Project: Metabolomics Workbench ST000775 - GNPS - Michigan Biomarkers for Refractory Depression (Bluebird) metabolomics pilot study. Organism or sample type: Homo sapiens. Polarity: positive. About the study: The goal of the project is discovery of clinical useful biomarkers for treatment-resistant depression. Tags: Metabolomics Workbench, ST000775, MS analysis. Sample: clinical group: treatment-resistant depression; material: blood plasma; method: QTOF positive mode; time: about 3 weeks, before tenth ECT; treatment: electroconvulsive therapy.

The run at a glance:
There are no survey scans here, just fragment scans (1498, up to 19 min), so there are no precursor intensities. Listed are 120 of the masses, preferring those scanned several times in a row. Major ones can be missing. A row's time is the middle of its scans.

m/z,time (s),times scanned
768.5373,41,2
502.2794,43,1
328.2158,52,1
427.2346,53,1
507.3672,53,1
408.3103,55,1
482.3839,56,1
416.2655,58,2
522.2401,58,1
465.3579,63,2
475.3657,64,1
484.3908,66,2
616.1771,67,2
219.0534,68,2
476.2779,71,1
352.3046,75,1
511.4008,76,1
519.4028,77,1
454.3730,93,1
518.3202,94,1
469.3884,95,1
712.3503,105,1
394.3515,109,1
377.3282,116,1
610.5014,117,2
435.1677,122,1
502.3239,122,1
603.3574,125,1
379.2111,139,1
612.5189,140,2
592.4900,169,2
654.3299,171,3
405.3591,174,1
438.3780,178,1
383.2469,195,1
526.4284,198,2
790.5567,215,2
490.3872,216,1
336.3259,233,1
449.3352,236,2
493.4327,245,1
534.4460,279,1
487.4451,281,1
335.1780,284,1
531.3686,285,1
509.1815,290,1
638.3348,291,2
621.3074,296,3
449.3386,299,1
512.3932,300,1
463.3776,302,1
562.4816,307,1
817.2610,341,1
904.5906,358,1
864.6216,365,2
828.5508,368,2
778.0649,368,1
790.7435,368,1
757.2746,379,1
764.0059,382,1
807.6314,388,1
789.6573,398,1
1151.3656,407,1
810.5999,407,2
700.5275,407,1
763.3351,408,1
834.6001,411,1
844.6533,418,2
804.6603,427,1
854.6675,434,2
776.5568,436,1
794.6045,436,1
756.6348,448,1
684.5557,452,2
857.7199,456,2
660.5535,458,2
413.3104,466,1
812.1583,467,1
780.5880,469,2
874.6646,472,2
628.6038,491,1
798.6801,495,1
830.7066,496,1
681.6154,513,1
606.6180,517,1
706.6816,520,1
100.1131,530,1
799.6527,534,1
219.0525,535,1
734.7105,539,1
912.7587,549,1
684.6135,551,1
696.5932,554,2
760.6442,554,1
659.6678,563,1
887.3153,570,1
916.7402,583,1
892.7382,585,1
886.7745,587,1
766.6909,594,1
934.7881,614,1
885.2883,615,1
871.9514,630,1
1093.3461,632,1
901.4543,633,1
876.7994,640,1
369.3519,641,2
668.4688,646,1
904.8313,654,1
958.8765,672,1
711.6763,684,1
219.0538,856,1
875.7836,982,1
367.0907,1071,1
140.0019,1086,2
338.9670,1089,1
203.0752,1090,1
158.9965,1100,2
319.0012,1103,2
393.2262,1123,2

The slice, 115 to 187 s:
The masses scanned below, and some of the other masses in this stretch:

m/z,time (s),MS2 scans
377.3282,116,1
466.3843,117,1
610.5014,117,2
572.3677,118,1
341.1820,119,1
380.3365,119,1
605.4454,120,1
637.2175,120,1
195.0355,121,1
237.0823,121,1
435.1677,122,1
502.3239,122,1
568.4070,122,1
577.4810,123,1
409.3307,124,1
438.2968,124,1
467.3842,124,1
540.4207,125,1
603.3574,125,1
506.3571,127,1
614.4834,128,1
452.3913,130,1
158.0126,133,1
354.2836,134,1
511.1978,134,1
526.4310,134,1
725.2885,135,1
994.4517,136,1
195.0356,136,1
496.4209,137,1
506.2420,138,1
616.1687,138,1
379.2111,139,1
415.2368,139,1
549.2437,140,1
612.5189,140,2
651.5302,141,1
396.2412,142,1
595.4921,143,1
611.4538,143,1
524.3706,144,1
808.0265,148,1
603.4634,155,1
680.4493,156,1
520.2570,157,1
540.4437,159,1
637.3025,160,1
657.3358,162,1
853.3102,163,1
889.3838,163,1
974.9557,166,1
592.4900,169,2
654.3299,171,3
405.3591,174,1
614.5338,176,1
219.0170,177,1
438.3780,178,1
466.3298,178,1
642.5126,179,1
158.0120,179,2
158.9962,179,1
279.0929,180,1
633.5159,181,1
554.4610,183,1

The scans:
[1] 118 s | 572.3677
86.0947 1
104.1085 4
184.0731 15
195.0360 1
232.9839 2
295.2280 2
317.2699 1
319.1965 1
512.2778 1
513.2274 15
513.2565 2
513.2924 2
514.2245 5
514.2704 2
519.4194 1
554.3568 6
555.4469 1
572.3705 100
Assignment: LPC 22:4, C30H54NO7P, [M+H]+; lysophosphatidylcholine by its class-specific fragments.

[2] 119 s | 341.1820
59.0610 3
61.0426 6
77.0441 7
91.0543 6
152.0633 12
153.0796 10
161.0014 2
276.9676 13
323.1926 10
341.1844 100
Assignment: By mass alone: 91.0543 C7H7+, 59.0610 C2H7N2+.

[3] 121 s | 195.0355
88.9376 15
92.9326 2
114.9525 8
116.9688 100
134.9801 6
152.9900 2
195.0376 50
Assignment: Likely inorganic or metal-containing ion.

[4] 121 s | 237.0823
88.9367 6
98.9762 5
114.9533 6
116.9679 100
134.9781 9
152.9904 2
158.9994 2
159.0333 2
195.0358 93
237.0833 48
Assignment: Likely inorganic or metal-containing ion.

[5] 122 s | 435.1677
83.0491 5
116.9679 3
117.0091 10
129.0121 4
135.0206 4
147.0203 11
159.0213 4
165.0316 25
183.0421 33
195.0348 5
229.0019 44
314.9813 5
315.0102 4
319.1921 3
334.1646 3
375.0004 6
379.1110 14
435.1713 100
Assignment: Ion C19H33O7P2+, likely [M+H]+ of C19H32O7P2; structure open. Likely class: Benzene and substituted derivatives.
Chance of each structure for C19H32O7P2 [M+H]+:
  0.20 CC(C)(C)c1ccc(OP2OCC(CO)(COP(O)O)CO2)c(C(C)(C)C)c1 (in silico)
  0.80 not listed

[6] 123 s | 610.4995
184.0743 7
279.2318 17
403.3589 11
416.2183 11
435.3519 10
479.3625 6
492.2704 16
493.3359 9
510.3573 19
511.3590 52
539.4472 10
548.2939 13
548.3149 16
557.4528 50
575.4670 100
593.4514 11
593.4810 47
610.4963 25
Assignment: Neutral losses: H2O + NH3 to 575.4670. Best ion formula, uncertain: C36H68NO6+. A better scan would help confirm this.

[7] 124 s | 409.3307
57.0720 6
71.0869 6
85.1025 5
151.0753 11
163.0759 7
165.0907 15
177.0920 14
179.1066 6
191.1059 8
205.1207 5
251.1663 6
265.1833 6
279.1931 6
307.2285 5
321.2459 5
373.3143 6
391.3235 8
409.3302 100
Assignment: The ion is best explained as C25H45O4+.

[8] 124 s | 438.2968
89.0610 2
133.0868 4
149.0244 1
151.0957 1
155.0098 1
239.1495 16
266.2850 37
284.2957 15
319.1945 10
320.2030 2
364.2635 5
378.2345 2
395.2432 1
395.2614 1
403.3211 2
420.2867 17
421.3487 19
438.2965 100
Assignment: Neutral losses: H2O to 420.2867. By mass alone: 133.0868 C6H13O3+.

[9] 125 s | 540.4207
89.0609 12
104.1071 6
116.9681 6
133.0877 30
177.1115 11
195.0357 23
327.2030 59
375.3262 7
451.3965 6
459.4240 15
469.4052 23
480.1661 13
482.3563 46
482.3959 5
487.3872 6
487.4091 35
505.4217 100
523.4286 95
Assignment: By mass alone: 104.1071 C5H14NO+, 89.0609 C4H9O2+.

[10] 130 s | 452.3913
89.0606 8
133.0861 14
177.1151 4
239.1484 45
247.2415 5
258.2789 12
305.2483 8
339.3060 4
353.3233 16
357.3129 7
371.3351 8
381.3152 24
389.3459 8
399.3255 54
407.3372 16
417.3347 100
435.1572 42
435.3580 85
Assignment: Neutral losses: C2H7N to 407.3372. By mass alone: 89.0606 C4H9O2+.

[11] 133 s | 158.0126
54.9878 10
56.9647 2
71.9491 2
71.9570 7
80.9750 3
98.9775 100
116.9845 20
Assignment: Likely inorganic or metal-containing ion.

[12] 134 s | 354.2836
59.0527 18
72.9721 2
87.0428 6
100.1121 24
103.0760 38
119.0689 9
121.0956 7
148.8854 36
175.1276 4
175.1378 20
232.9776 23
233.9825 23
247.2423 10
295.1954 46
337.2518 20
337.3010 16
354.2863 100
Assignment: Best ion formula, uncertain: C17H40NO6+. The call may need more than this one scan.

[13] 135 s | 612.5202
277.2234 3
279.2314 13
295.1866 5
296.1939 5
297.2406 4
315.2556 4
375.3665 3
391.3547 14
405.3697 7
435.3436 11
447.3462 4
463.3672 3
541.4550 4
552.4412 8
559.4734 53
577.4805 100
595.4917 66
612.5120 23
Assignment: Ion C36H70NO6+, likely [M+NH4]+ of C36H66O6; structure open.

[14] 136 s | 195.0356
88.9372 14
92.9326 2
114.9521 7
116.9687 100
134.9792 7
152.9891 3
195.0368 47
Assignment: Likely inorganic or metal-containing ion.

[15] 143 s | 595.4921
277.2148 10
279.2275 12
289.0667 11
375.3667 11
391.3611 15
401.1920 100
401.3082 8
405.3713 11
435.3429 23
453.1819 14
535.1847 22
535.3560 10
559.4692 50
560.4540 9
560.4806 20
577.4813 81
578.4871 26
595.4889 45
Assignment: Appears at about the same time as scan 13, and together they fit one molecule, C36H66O6, as [M+NH4]+ there and [M+H]+ here. The ion is then C36H67O6+.

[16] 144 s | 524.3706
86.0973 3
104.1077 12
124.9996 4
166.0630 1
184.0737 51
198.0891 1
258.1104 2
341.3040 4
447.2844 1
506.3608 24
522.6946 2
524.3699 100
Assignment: lysophosphatidylcholine; LPC 18:0; C26H54NO7P; [M+H]+.

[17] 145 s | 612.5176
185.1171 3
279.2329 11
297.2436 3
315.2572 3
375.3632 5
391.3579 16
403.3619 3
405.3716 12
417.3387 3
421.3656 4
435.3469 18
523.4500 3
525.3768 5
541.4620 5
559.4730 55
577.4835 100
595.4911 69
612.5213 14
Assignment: Ion C36H70NO6+, likely [M+NH4]+ of C36H66O6; structure open.

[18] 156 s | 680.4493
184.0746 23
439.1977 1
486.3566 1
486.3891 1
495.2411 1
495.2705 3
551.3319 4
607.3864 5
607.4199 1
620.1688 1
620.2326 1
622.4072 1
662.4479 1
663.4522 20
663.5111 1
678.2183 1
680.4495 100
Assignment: Peaks explained: 551.3319 C27H52O9P+, 495.2705 C23H44O9P+, 184.0746 C5H15NO4P+. The ion is C34H67NO10P+.

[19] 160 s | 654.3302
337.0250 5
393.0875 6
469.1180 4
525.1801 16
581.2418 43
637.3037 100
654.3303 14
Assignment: Neutral losses: NH3 to 637.3037. Fragments: 637.3037 C33H51O8P2+, 581.2418 C29H43O8P2+, 525.1801 C25H35O8P2+, 393.0875 C15H23O8P2+. Tentatively CC(C)(C)c1ccc(OP2(=O)OCC3(CO2)COP(=O)(Oc2ccc(C(C)(C)C)cc2C(C)(C)C)OC3)c(C(C)(C)C)c1 (C33H50O8P2, [M+NH4]+).
Chance of each structure for C33H50O8P2 [M+NH4]+:
  0.63 CC(C)(C)c1ccc(OP2(=O)OCC3(CO2)COP(=O)(Oc2ccc(C(C)(C)C)cc2C(C)(C)C)OC3)c(C(C)(C)C)c1
  0.37 not listed

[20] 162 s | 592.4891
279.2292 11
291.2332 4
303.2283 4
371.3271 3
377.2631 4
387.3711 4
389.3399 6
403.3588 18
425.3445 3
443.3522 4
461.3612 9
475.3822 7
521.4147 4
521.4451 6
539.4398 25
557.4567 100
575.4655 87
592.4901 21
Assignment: Ion C36H66NO5+, likely [M+NH4]+ of C36H62O5; structure open.

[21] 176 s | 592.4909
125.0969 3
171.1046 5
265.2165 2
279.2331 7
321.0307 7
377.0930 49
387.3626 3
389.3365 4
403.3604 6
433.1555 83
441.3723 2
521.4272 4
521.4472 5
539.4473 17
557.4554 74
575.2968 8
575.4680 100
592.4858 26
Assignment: Neutral losses: NH3 to 575.4680, H2O + NH3 to 557.4554. Ion C36H66NO5+, likely [M+NH4]+ of C36H62O5; structure open.

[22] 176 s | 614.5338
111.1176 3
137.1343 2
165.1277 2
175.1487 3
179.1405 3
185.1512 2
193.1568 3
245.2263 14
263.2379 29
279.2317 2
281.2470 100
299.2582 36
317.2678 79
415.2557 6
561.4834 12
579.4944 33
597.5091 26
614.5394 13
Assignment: Ion C36H72NO6+, likely [M+NH4]+ of C36H68O6; structure open.

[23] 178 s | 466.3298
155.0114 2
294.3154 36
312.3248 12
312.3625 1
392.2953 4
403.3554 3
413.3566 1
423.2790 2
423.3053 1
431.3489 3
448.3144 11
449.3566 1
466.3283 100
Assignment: Assigned product ions: 392.2953 C20H43NO4P+, 312.3248 C20H42NO+, 294.3154 C20H40N+. Ion C23H49NO6P+, likely [M+H]+ of C23H48NO6P; structure open. Likely class: Glycerophospholipids.

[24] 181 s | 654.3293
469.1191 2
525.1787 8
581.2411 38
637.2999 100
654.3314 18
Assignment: Peaks explained: 581.2411 C29H43O8P2+, 525.1787 C25H35O8P2+. Best ion formula, uncertain: C33H54NO8P2+.

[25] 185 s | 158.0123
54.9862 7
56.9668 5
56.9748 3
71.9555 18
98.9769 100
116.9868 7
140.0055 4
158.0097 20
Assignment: Likely inorganic or metal-containing ion.

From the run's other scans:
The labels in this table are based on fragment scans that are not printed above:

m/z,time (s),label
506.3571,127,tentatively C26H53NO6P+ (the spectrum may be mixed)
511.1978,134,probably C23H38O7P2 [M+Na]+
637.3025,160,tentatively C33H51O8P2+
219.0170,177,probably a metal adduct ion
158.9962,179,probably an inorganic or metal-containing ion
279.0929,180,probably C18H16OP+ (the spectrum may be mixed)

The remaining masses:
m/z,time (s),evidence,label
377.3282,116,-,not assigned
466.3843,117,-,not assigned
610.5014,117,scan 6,tentatively C36H68NO6+
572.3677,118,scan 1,"LPC 22:4, C30H54NO7P [M+H]+"
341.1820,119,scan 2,not assigned
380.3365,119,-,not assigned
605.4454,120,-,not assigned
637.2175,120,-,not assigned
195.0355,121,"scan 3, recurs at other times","probably an inorganic or metal-containing ion (perhaps background, or a peak's tail)"
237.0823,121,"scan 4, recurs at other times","probably an inorganic or metal-containing ion (perhaps background, or a peak's tail)"
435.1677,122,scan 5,probably C19H32O7P2 [M+H]+
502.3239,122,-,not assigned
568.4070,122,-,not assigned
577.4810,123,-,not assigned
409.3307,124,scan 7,C25H45O4+
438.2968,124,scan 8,not assigned
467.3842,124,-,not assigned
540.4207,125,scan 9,not assigned
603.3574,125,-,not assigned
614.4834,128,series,"likely a PEG-type polymer or detergent, in a series 44.026 Da apart in neutral mass"
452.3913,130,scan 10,not assigned
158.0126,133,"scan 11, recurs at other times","probably an inorganic or metal-containing ion (perhaps background, or a peak's tail)"
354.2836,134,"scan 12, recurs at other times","tentatively C17H40NO6+ (perhaps background, or a peak's tail)"
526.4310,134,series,"likely a PEG-type polymer or detergent, in a series 44.026 Da apart in neutral mass"
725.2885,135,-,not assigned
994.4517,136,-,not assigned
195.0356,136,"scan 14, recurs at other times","probably an inorganic or metal-containing ion (perhaps background, or a peak's tail)"
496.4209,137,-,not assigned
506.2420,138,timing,probably [M+NH4]+ of the molecule that gives 511.1978 (C23H38O7P2)
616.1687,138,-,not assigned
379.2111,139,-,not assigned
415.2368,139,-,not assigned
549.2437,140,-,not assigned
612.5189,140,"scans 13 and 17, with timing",probably [M+NH4]+ of the molecule that gives 595.4921 (C36H66O6)
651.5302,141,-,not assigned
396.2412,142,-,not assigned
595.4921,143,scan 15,probably C36H66O6 [M+H]+
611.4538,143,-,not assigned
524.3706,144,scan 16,"LPC 18:0, C26H54NO7P [M+H]+"
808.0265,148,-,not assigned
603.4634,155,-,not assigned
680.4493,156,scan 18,C34H67NO10P+
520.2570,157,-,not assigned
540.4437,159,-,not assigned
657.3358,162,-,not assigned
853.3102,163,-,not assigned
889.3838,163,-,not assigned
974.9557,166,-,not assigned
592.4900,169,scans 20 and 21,probably C36H62O5 [M+NH4]+
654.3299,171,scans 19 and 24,"tentatively CC(C)(C)c1ccc(OP2(=O)OCC3(CO2)COP(=O)(Oc2ccc(C(C)(C)C)cc2C(C)(C)C)OC3)c(C(C)(C)C)c1, C33H50O8P2 [M+NH4]+, usually a lab contaminant"
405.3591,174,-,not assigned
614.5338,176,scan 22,probably C36H68O6 [M+NH4]+
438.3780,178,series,"likely a PEG-type polymer or detergent, in a series 44.026 Da apart in neutral mass"
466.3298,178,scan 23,probably C23H48NO6P [M+H]+
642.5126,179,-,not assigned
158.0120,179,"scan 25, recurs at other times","probably an inorganic or metal-containing ion (perhaps background, or a peak's tail)"
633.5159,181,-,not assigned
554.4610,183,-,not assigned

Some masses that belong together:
- At 134 s, 2 masses probably come from one molecule, C23H38O7P2: 511.1978 [M+Na]+ and 506.2420 [M+NH4]+.
- At 143 s, 2 masses probably come from one molecule, C36H66O6: 595.4921 [M+H]+ and 612.5189 [M+NH4]+.